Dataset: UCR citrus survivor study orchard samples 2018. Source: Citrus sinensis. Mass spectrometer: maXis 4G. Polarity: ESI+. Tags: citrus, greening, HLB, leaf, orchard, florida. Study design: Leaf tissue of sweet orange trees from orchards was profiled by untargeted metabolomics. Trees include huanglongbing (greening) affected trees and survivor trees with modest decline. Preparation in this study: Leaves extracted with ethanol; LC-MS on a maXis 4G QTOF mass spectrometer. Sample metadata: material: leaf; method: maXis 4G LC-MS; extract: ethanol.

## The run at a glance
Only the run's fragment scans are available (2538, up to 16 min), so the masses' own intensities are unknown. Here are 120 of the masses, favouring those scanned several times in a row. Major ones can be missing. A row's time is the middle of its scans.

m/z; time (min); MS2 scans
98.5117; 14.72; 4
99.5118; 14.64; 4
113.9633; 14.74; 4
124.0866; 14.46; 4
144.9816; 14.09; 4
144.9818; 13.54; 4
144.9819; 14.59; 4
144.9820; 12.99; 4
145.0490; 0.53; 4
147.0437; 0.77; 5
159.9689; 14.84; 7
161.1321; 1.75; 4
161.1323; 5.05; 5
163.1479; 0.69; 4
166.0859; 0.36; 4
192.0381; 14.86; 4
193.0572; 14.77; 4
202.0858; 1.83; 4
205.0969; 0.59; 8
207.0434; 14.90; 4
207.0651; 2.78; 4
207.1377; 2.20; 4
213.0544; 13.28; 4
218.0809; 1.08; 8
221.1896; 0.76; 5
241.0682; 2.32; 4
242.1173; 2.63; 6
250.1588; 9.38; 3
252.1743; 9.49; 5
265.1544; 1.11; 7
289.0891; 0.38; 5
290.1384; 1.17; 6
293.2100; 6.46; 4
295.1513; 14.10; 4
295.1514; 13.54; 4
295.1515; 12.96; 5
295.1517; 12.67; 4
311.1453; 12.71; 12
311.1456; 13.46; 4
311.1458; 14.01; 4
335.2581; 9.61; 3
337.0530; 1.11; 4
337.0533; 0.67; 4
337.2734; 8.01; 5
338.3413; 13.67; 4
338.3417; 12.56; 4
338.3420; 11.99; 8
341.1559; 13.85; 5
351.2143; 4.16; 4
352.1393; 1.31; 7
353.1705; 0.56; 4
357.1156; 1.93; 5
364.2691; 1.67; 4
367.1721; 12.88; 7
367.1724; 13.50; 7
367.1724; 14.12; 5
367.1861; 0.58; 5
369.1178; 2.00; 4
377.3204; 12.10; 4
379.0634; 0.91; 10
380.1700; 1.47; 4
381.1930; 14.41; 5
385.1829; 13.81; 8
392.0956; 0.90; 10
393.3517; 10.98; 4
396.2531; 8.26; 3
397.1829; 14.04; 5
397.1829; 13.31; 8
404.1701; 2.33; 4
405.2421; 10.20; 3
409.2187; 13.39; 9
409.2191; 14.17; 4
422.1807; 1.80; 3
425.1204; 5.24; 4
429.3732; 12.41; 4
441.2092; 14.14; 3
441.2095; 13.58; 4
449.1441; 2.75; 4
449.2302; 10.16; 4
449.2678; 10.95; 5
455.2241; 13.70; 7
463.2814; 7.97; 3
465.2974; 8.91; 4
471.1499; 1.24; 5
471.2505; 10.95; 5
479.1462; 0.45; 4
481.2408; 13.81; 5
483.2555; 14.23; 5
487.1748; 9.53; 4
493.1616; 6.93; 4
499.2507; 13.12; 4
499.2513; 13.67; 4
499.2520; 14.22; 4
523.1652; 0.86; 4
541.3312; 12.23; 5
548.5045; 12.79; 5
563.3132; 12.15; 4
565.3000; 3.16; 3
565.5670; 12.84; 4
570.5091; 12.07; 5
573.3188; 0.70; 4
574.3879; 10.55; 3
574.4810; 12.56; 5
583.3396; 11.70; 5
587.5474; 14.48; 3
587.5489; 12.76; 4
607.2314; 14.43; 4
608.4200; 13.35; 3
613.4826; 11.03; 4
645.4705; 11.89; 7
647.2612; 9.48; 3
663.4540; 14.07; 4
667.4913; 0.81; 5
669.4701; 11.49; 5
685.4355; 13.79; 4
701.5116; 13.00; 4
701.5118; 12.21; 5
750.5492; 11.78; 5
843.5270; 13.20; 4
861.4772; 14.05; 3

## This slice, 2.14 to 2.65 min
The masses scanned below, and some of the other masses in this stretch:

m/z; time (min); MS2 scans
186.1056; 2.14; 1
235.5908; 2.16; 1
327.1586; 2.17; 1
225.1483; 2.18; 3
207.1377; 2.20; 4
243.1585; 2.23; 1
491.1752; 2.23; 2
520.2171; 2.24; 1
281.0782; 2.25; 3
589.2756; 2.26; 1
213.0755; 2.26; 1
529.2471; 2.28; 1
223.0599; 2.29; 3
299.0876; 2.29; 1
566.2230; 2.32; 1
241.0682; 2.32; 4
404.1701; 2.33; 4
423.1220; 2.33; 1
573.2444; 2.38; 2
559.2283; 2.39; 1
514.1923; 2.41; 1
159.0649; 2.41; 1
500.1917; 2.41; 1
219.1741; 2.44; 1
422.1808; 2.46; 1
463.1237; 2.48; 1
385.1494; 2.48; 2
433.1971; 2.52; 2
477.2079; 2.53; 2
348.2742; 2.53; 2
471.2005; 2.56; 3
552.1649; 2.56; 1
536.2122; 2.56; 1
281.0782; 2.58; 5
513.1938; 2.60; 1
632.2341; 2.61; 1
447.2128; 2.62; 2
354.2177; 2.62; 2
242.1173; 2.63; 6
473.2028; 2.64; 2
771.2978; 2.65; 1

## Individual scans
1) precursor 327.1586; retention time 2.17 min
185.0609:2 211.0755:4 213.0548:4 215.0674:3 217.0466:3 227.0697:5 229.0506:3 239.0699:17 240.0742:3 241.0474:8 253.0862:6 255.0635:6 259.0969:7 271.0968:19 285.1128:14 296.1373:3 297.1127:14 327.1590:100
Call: The ion is C20H23O4+. A better scan would help confirm this.

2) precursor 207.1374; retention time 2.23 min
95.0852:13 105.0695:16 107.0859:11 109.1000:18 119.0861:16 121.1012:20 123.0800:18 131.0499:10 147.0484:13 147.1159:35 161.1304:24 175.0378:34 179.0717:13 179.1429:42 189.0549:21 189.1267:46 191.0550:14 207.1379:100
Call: The ion is C13H19O2+. Possibly formed in the source.

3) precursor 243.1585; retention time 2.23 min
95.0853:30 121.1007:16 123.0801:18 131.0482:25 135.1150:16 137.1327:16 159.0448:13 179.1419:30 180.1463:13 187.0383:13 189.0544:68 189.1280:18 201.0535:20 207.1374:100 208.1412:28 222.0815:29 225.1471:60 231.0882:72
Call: Likely formula C13H22O4 ([M+H]+, ion C13H23O4+).

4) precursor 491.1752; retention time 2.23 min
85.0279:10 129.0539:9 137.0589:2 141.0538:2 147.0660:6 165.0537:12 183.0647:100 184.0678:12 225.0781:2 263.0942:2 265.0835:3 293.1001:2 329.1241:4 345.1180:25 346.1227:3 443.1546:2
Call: Likely formula C21H30O13 ([M+H]+, ion C21H31O13+). Estimated probability 0.99.
Candidates for C21H30O13 [M+H]+, with the chance of each:
  COc1cc(O)c(C(C)=O)c(OC2OC(COC3OC(C)C(O)C(O)C3O)C(O)C(O)C2O)c1 (0.06)
  COc1cc(OC2OC(COC3OC(C)C(O)C(O)C3O)C(O)C(O)C2O)cc(O)c1C(C)=O (0.05)
  other (0.89)
Peaks:
  345.1180: C15H21O9+ loss of C6H10O4
  183.0647: C9H11O4+
  165.0537: C9H9O3+
  129.0539: C6H9O3+
  85.0279: C4H5O2+

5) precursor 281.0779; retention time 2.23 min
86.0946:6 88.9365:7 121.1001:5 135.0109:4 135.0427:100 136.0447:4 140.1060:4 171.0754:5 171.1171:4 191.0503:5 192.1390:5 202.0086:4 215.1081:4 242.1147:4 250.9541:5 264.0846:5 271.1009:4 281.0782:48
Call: Ion formula probably C15H14NaO4+. Estimated probability 0.59.
Candidates for C15H14O4 [M+Na]+, with the chance of each:
  (4-methoxyphenyl) 4-methoxybenzoate, COc1ccc(OC(=O)c2ccc(OC)cc2)cc1 (0.18)
  [3-(hydroxymethyl)phenyl] 4-methoxybenzoate, COc1ccc(C(=O)Oc2cccc(CO)c2)cc1 (0.05)
  (4-hydroxy-3-methylphenyl) 4-methoxybenzoate, COc1ccc(C(=O)Oc2ccc(O)c(C)c2)cc1 (0.04)
  other (0.73)
Peaks:
  281.0782: C15H14NaO4+ precursor
  135.0427: C8H7O2+ loss of C7H7NaO2

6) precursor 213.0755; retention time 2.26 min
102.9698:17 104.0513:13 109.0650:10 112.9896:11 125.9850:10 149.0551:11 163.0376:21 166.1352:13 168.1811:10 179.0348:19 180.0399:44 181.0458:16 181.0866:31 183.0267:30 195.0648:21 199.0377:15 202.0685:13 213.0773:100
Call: Precursor loses H2O to 195.0648. Fragments with one fitting formula: 109.0650 C7H9O+. No formula scored well. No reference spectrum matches.

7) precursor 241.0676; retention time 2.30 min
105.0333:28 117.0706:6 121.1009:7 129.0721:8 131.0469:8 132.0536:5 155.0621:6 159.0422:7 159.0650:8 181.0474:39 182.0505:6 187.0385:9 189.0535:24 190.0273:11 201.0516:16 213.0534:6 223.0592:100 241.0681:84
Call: Ion formula probably C9H14NaO6+.

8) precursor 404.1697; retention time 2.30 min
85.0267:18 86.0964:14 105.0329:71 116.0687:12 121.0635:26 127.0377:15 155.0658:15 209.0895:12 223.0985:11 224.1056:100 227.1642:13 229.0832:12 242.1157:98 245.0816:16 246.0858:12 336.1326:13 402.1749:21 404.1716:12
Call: Likely formula C21H25NO7 ([M+H]+, ion C21H26NO7+). Estimated probability 0.80.
Candidates for C21H25NO7 [M+H]+, with the chance of each:
  Cc1c(NC(=O)c2ccccc2)ccc(OC2OC(CO)C(O)C(O)C2O)c1C (0.06)
  O=C(NCCc1ccc(OC2OC(CO)C(O)C(O)C2O)cc1)c1ccccc1 (in silico) (0.05)
  CC1(C)c2cc(OC3OC(CO)C(O)C(O)C3O)ccc2NC2=CC=CC(=O)C21 (0.05)
  other (0.84)
Peaks:
  404.1716: C21H26NO7+ precursor
  242.1157: C15H16NO2+ loss of C6H10O5
  224.1056: C15H14NO+ loss of C6H12O6
  223.0985: C15H13NO+•
  127.0377: C6H7O3+
  121.0635: C8H9O+
  105.0329: C7H5O+
  86.0964: C5H12N+

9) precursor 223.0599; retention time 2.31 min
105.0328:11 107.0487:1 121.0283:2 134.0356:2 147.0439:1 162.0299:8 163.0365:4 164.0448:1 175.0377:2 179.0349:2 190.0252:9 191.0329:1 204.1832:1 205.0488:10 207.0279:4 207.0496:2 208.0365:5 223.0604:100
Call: The ion is C11H11O5+. Estimated probability 1.00.
Peaks:
  223.0604: C11H11O5+ precursor
  208.0365: C10H8O5+•
  207.0279: C10H7O5+ loss of CH4
  205.0488: C11H9O4+ loss of H2O
  191.0329: C10H7O4+ loss of CH4O
  190.0252: C10H6O4+•
  175.0377: C10H7O3+ loss of CH4O2
  162.0299: C9H6O3+•
  147.0439: C9H7O2+ loss of C2H4O3
  134.0356: C8H6O2+•
  121.0283: C7H5O2+ loss of C4H6O3
  107.0487: C7H7O+ loss of C4H4O4
  105.0328: C7H5O+ loss of C4H6O4

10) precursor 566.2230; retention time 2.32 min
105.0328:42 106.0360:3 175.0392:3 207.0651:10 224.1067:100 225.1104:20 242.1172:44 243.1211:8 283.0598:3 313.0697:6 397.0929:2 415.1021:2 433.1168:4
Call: Likely formula C27H35NO12 ([M+H]+, ion C27H36NO12+). Estimated probability 0.89.
Peaks:
  313.0697: C17H13O6+
  242.1172: C15H16NO2+
  224.1067: C15H14NO+
  207.0651: C11H11O4+
  105.0328: C7H5O+

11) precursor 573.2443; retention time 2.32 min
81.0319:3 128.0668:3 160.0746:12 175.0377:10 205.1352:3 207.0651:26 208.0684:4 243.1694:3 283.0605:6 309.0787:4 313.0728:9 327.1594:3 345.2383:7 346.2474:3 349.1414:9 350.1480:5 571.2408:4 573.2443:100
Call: Ion formula probably C29H37N2O10+. A better scan would help confirm this. Estimated probability 0.71.
Peaks:
  349.1414: C22H21O4+
  327.1594: C23H21NO+•
  313.0728: C20H11NO3+•
  243.1694: C12H23N2O3+
  207.0651: C11H11O4+
  175.0377: C10H7O3+
  160.0746: C10H10NO+

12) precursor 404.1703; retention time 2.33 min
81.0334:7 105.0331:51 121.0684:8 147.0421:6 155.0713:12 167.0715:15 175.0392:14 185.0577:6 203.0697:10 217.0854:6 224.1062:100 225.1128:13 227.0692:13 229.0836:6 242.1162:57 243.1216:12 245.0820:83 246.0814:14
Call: Likely formula C21H25NO7 ([M+H]+, ion C21H26NO7+). Estimated probability 0.96.
Candidates for C21H25NO7 [M+H]+, with the chance of each:
  O=C(NCC(OC1OC(CO)C(O)C(O)C1O)c1ccccc1)c1ccccc1 (0.49)
  other (0.51)
Peaks:
  242.1162: C15H16NO2+ loss of C6H10O5
  227.0692: C14H11O3+ loss of C7H15NO4
  224.1062: C15H14NO+ loss of C6H12O6
  217.0854: C13H13O3+ loss of C8H13NO4
  203.0697: C12H11O3+
  175.0392: C10H7O3+
  167.0715: C12H9N+•
  155.0713: C11H9N+•
  105.0331: C7H5O+
  81.0334: C5H5O+

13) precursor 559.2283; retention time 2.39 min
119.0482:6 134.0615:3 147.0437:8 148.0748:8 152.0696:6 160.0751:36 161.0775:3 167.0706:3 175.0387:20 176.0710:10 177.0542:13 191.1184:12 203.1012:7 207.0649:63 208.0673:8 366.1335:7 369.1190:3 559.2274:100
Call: Likely formula C28H34N2O10 ([M+H]+, ion C28H35N2O10+). Estimated probability 0.78.
Candidates for C28H34N2O10 [M+H]+, with the chance of each:
  CNCCc1c[nH]c2ccc(OC3OC(COC(=O)C=Cc4cc(OC)c(O)c(OC)c4)C(O)C(O)C3O)cc12 (in silico) (0.16)
  other (0.84)
Peaks:
  559.2274: C28H35N2O10+ precursor
  366.1335: C21H20NO5+ loss of C7H15NO5
  207.0649: C11H11O4+
  203.1012: C8H15N2O4+
  177.0542: C10H9O3+
  175.0387: C10H7O3+
  167.0706: C9H11O3+
  160.0751: C10H10NO+
  152.0696: C8H10NO2+
  148.0748: C9H10NO+
  147.0437: C9H7O2+
  119.0482: C8H7O+

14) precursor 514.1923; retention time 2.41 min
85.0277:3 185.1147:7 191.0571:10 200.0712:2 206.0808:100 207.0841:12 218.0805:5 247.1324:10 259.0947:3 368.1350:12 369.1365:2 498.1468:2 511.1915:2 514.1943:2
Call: Likely formula C23H31NO12 ([M+H]+, ion C23H32NO12+). Estimated probability 0.96. Class: Quinolines and derivatives.
Candidates for C23H31NO12 [M+H]+, with the chance of each:
  COc1cc(=O)n(C)c2c(OC3OC(COC4OC(C)C(O)C(O)C4O)C(O)C(O)C3O)cccc12 (in silico) (0.14)
  other (0.86)
Peaks:
  247.1324: C15H19O3+
  218.0805: C12H12NO3+
  206.0808: C11H12NO3+

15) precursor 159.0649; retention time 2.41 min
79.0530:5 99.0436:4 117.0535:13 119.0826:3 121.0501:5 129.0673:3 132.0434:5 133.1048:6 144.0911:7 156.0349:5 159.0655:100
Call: The ion is C7H11O4+.

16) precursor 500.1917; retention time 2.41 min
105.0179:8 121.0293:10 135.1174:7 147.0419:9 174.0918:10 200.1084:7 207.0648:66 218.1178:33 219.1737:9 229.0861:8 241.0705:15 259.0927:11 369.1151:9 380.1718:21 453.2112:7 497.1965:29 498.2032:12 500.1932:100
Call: Fragments with one fitting formula: 105.0179 C3H5O4+. No formula scored well. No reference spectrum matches.

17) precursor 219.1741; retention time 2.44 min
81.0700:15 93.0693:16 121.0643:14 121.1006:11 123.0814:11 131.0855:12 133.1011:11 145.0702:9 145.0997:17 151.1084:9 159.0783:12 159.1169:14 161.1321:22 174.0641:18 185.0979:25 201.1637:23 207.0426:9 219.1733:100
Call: The ion is C15H23O+.

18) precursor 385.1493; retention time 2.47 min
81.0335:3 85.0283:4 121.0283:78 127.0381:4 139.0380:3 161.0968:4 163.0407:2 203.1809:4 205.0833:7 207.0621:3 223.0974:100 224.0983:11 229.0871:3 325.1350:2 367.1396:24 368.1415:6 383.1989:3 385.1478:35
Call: Ion formula probably C18H25O9+. A better scan would help confirm this.

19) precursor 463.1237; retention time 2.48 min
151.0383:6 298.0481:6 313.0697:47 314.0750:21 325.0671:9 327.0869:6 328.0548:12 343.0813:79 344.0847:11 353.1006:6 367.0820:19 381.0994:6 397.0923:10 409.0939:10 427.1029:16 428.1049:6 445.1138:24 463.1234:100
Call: The ion is C22H23O11+. A better scan would help confirm this.

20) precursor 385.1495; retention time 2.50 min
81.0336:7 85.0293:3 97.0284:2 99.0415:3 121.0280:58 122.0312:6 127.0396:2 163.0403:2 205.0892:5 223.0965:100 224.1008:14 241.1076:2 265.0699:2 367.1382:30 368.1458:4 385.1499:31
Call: The ion is C18H25O9+. Estimated probability 0.99.
Peaks:
  385.1499: C18H25O9+ precursor
  367.1382: C18H23O8+ loss of H2O
  223.0965: C12H15O4+ loss of C6H10O5
  121.0280: C7H5O2+
  81.0336: C5H5O+

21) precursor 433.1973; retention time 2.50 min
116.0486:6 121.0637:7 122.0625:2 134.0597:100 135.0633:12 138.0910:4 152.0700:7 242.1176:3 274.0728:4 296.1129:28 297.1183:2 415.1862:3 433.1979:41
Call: Likely formula C22H28N2O7 ([M+H]+, ion C22H29N2O7+). Estimated probability 0.98. Class: Benzene and substituted derivatives.
Candidates for C22H28N2O7 [M+H]+, with the chance of each:
  CNc1ccccc1C(=O)OCC1OC(Oc2ccc(CCN)cc2)C(O)C(O)C1O (in silico) (0.19)
  other (0.81)
Peaks:
  433.1979: C22H29N2O7+ precursor
  296.1129: C14H18NO6+ loss of C8H11NO
  152.0700: C8H10NO2+
  138.0910: C8H12NO+
  134.0597: C8H8NO+
  121.0637: C8H9O+
  116.0486: C8H6N+

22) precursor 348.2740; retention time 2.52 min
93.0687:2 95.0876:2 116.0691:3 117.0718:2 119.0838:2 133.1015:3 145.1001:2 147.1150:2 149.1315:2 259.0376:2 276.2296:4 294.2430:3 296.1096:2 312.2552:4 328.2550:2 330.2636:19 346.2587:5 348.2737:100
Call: The ion is C18H38NO5+. Estimated probability 0.92.
Peaks:
  348.2737: C18H38NO5+ precursor
  330.2636: C18H36NO4+ loss of H2O
  149.1315: C11H17+
  145.1001: C11H13+
  133.1015: C10H13+
  116.0691: C5H10NO2+
  93.0687: C7H9+

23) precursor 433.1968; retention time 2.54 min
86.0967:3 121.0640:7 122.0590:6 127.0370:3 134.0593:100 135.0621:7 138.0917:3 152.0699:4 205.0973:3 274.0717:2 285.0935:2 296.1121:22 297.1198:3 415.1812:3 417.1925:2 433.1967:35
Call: Likely formula C22H28N2O7 ([M+H]+, ion C22H29N2O7+). Estimated probability 0.96.
Candidates for C22H28N2O7 [M+H]+, with the chance of each:
  CNc1ccccc1C(=O)OCC1OC(Oc2ccc(CCN)cc2)C(O)C(O)C1O (in silico) (0.19)
  other (0.81)
Peaks:
  433.1967: C22H29N2O7+ precursor
  296.1121: C14H18NO6+ loss of C8H11NO
  134.0593: C8H8NO+
  122.0590: C7H8NO+
  121.0640: C8H9O+

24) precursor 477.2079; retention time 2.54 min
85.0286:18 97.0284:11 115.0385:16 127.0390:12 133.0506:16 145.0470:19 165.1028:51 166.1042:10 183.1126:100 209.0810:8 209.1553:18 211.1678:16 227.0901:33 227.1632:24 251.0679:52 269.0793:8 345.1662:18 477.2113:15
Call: Precursor loses C5H8O4 to 345.1662. Fragments with one fitting formula: 133.0506 C6H5N4+, 127.0390 C6H7O3+, 115.0385 C5H7O3+, 97.0284 C5H5O2+, 85.0286 C4H5O2+. No formula scored well. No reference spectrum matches.

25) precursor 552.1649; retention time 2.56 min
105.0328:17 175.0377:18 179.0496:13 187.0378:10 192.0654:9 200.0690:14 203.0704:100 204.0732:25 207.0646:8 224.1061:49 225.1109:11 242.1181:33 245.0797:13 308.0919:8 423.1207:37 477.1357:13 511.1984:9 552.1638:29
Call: Likely formula C24H29N3O10S ([M+H]+, ion C24H30N3O10S+). Estimated probability 0.71.
Candidates for C24H29N3O10S [M+H]+, with the chance of each:
  CC1(C)Oc2ccc3ccc(=O)oc3c2C(SCC(NC(=O)CCC(N)C(=O)O)C(=O)NCC(=O)O)C1O (in silico) (0.12)
  other (0.88)
Peaks:
  552.1638: C24H30N3O10S+ precursor
  477.1357: C21H23N3O10+•
  423.1207: C19H23N2O7S+ loss of C5H7NO3
  207.0646: C11H11O4+
  203.0704: C12H11O3+
  192.0654: C10H10NO3+
  179.0496: C8H9N3S+•
  175.0377: C10H7O3+
  105.0328: C7H5O+

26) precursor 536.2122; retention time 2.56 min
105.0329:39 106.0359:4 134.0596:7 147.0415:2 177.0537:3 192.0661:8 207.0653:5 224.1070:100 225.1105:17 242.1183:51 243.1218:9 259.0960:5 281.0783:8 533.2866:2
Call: Ion formula probably C26H34NO11+. Estimated probability 0.68.
Peaks:
  259.0960: C15H15O4+
  224.1070: C15H14NO+
  207.0653: C11H11O4+
  134.0596: C8H8NO+
  105.0329: C7H5O+

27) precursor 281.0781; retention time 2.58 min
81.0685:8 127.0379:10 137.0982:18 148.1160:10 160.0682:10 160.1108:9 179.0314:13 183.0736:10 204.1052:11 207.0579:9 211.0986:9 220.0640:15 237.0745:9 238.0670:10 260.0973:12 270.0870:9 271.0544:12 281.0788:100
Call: Ion formula probably C15H14NaO4+. A better scan would help confirm this.

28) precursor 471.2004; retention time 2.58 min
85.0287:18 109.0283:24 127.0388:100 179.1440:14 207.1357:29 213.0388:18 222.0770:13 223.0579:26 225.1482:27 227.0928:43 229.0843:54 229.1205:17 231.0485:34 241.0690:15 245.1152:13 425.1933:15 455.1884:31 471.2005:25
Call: Ion formula probably C26H31O8+. Estimated probability 0.86.
Candidates for C26H30O8 [M+H]+, with the chance of each:
  Limonin, CC1(C)OC2CC(=O)OCC23C1CC(=O)C1(C)C3CCC2(C)C(c3ccoc3)OC(=O)C3OC321 (0.26)
  other (0.74)
Peaks:
  471.2005: C26H31O8+ precursor
  425.1933: C25H29O6+ loss of CH2O2
  245.1152: C15H17O3+
  241.0690: C11H13O6+
  231.0485: C9H11O7+
  229.1205: C15H17O2+
  229.0843: C14H13O3+
  225.1482: C13H21O3+
  213.0388: C9H9O6+
  127.0388: C6H7O3+
  109.0283: C6H5O2+
  85.0287: C4H5O2+

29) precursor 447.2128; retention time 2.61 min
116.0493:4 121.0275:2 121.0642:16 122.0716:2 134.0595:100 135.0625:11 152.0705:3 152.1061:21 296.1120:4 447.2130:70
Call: Likely formula C23H30N2O7 ([M+H]+, ion C23H31N2O7+). Estimated probability 0.98. Class: Benzene and substituted derivatives.
Candidates for C23H30N2O7 [M+H]+, with the chance of each:
  CNCCc1ccc(OC2OC(COC(=O)c3ccccc3NC)C(O)C(O)C2O)cc1 (in silico) (0.18)
  other (0.82)
Peaks:
  447.2130: C23H31N2O7+ precursor
  296.1120: C14H18NO6+ loss of C9H13NO
  152.1061: C9H14NO+
  134.0595: C8H8NO+
  121.0642: C8H9O+
  116.0493: C8H6N+

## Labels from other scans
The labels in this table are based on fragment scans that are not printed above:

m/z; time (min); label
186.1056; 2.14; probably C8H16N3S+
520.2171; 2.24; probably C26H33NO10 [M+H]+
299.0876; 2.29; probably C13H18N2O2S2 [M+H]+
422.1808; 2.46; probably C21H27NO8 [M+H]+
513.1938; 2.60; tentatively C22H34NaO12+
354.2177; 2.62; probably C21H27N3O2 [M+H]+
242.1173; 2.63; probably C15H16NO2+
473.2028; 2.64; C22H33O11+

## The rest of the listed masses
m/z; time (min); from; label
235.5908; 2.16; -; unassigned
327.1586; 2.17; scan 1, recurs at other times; probably C20H23O4+ (perhaps background, or a peak's tail)
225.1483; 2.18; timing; probably [M+H-H2O]+ of the molecule that gives 243.1585 (C13H22O4)
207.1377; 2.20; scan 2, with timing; probably [M+H-2H2O]+ of the molecule that gives 243.1585 (C13H22O4)
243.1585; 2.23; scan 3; probably C13H22O4 [M+H]+
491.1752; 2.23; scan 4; probably C21H30O13 [M+H]+
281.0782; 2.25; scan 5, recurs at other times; tentatively C15H14NaO4+ (perhaps background, or a peak's tail)
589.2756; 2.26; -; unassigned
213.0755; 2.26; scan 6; unassigned
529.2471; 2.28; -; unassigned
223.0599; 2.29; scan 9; C11H11O5+
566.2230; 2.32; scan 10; probably C27H35NO12 [M+H]+
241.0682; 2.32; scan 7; tentatively C9H14NaO6+
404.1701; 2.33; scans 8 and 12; probably C21H25NO7 [M+H]+
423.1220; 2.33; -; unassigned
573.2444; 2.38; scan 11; tentatively C29H37N2O10+
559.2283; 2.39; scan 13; probably C28H34N2O10 [M+H]+
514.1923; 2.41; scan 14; probably C23H31NO12 [M+H]+
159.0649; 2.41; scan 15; probably C7H11O4+
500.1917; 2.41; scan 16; unassigned
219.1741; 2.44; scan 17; probably C15H23O+
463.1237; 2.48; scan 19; probably C22H23O11+
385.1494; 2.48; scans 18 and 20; tentatively C18H25O9+
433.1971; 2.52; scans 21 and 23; probably C22H28N2O7 [M+H]+
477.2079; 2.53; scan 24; unassigned
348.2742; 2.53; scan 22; C18H38NO5+
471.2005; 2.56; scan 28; tentatively C26H31O8+
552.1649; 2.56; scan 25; probably C24H29N3O10S [M+H]+
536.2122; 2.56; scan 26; tentatively C26H34NO11+
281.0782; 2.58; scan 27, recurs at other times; tentatively C15H14NaO4+ (perhaps background, or a peak's tail)
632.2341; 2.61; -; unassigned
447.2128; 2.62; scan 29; probably C23H30N2O7 [M+H]+
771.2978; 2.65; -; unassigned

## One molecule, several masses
- At 2.23 min, 3 masses probably come from one molecule, C13H22O4: 243.1585 [M+H]+, 225.1483 [M+H-H2O]+ and 207.1377 [M+H-2H2O]+.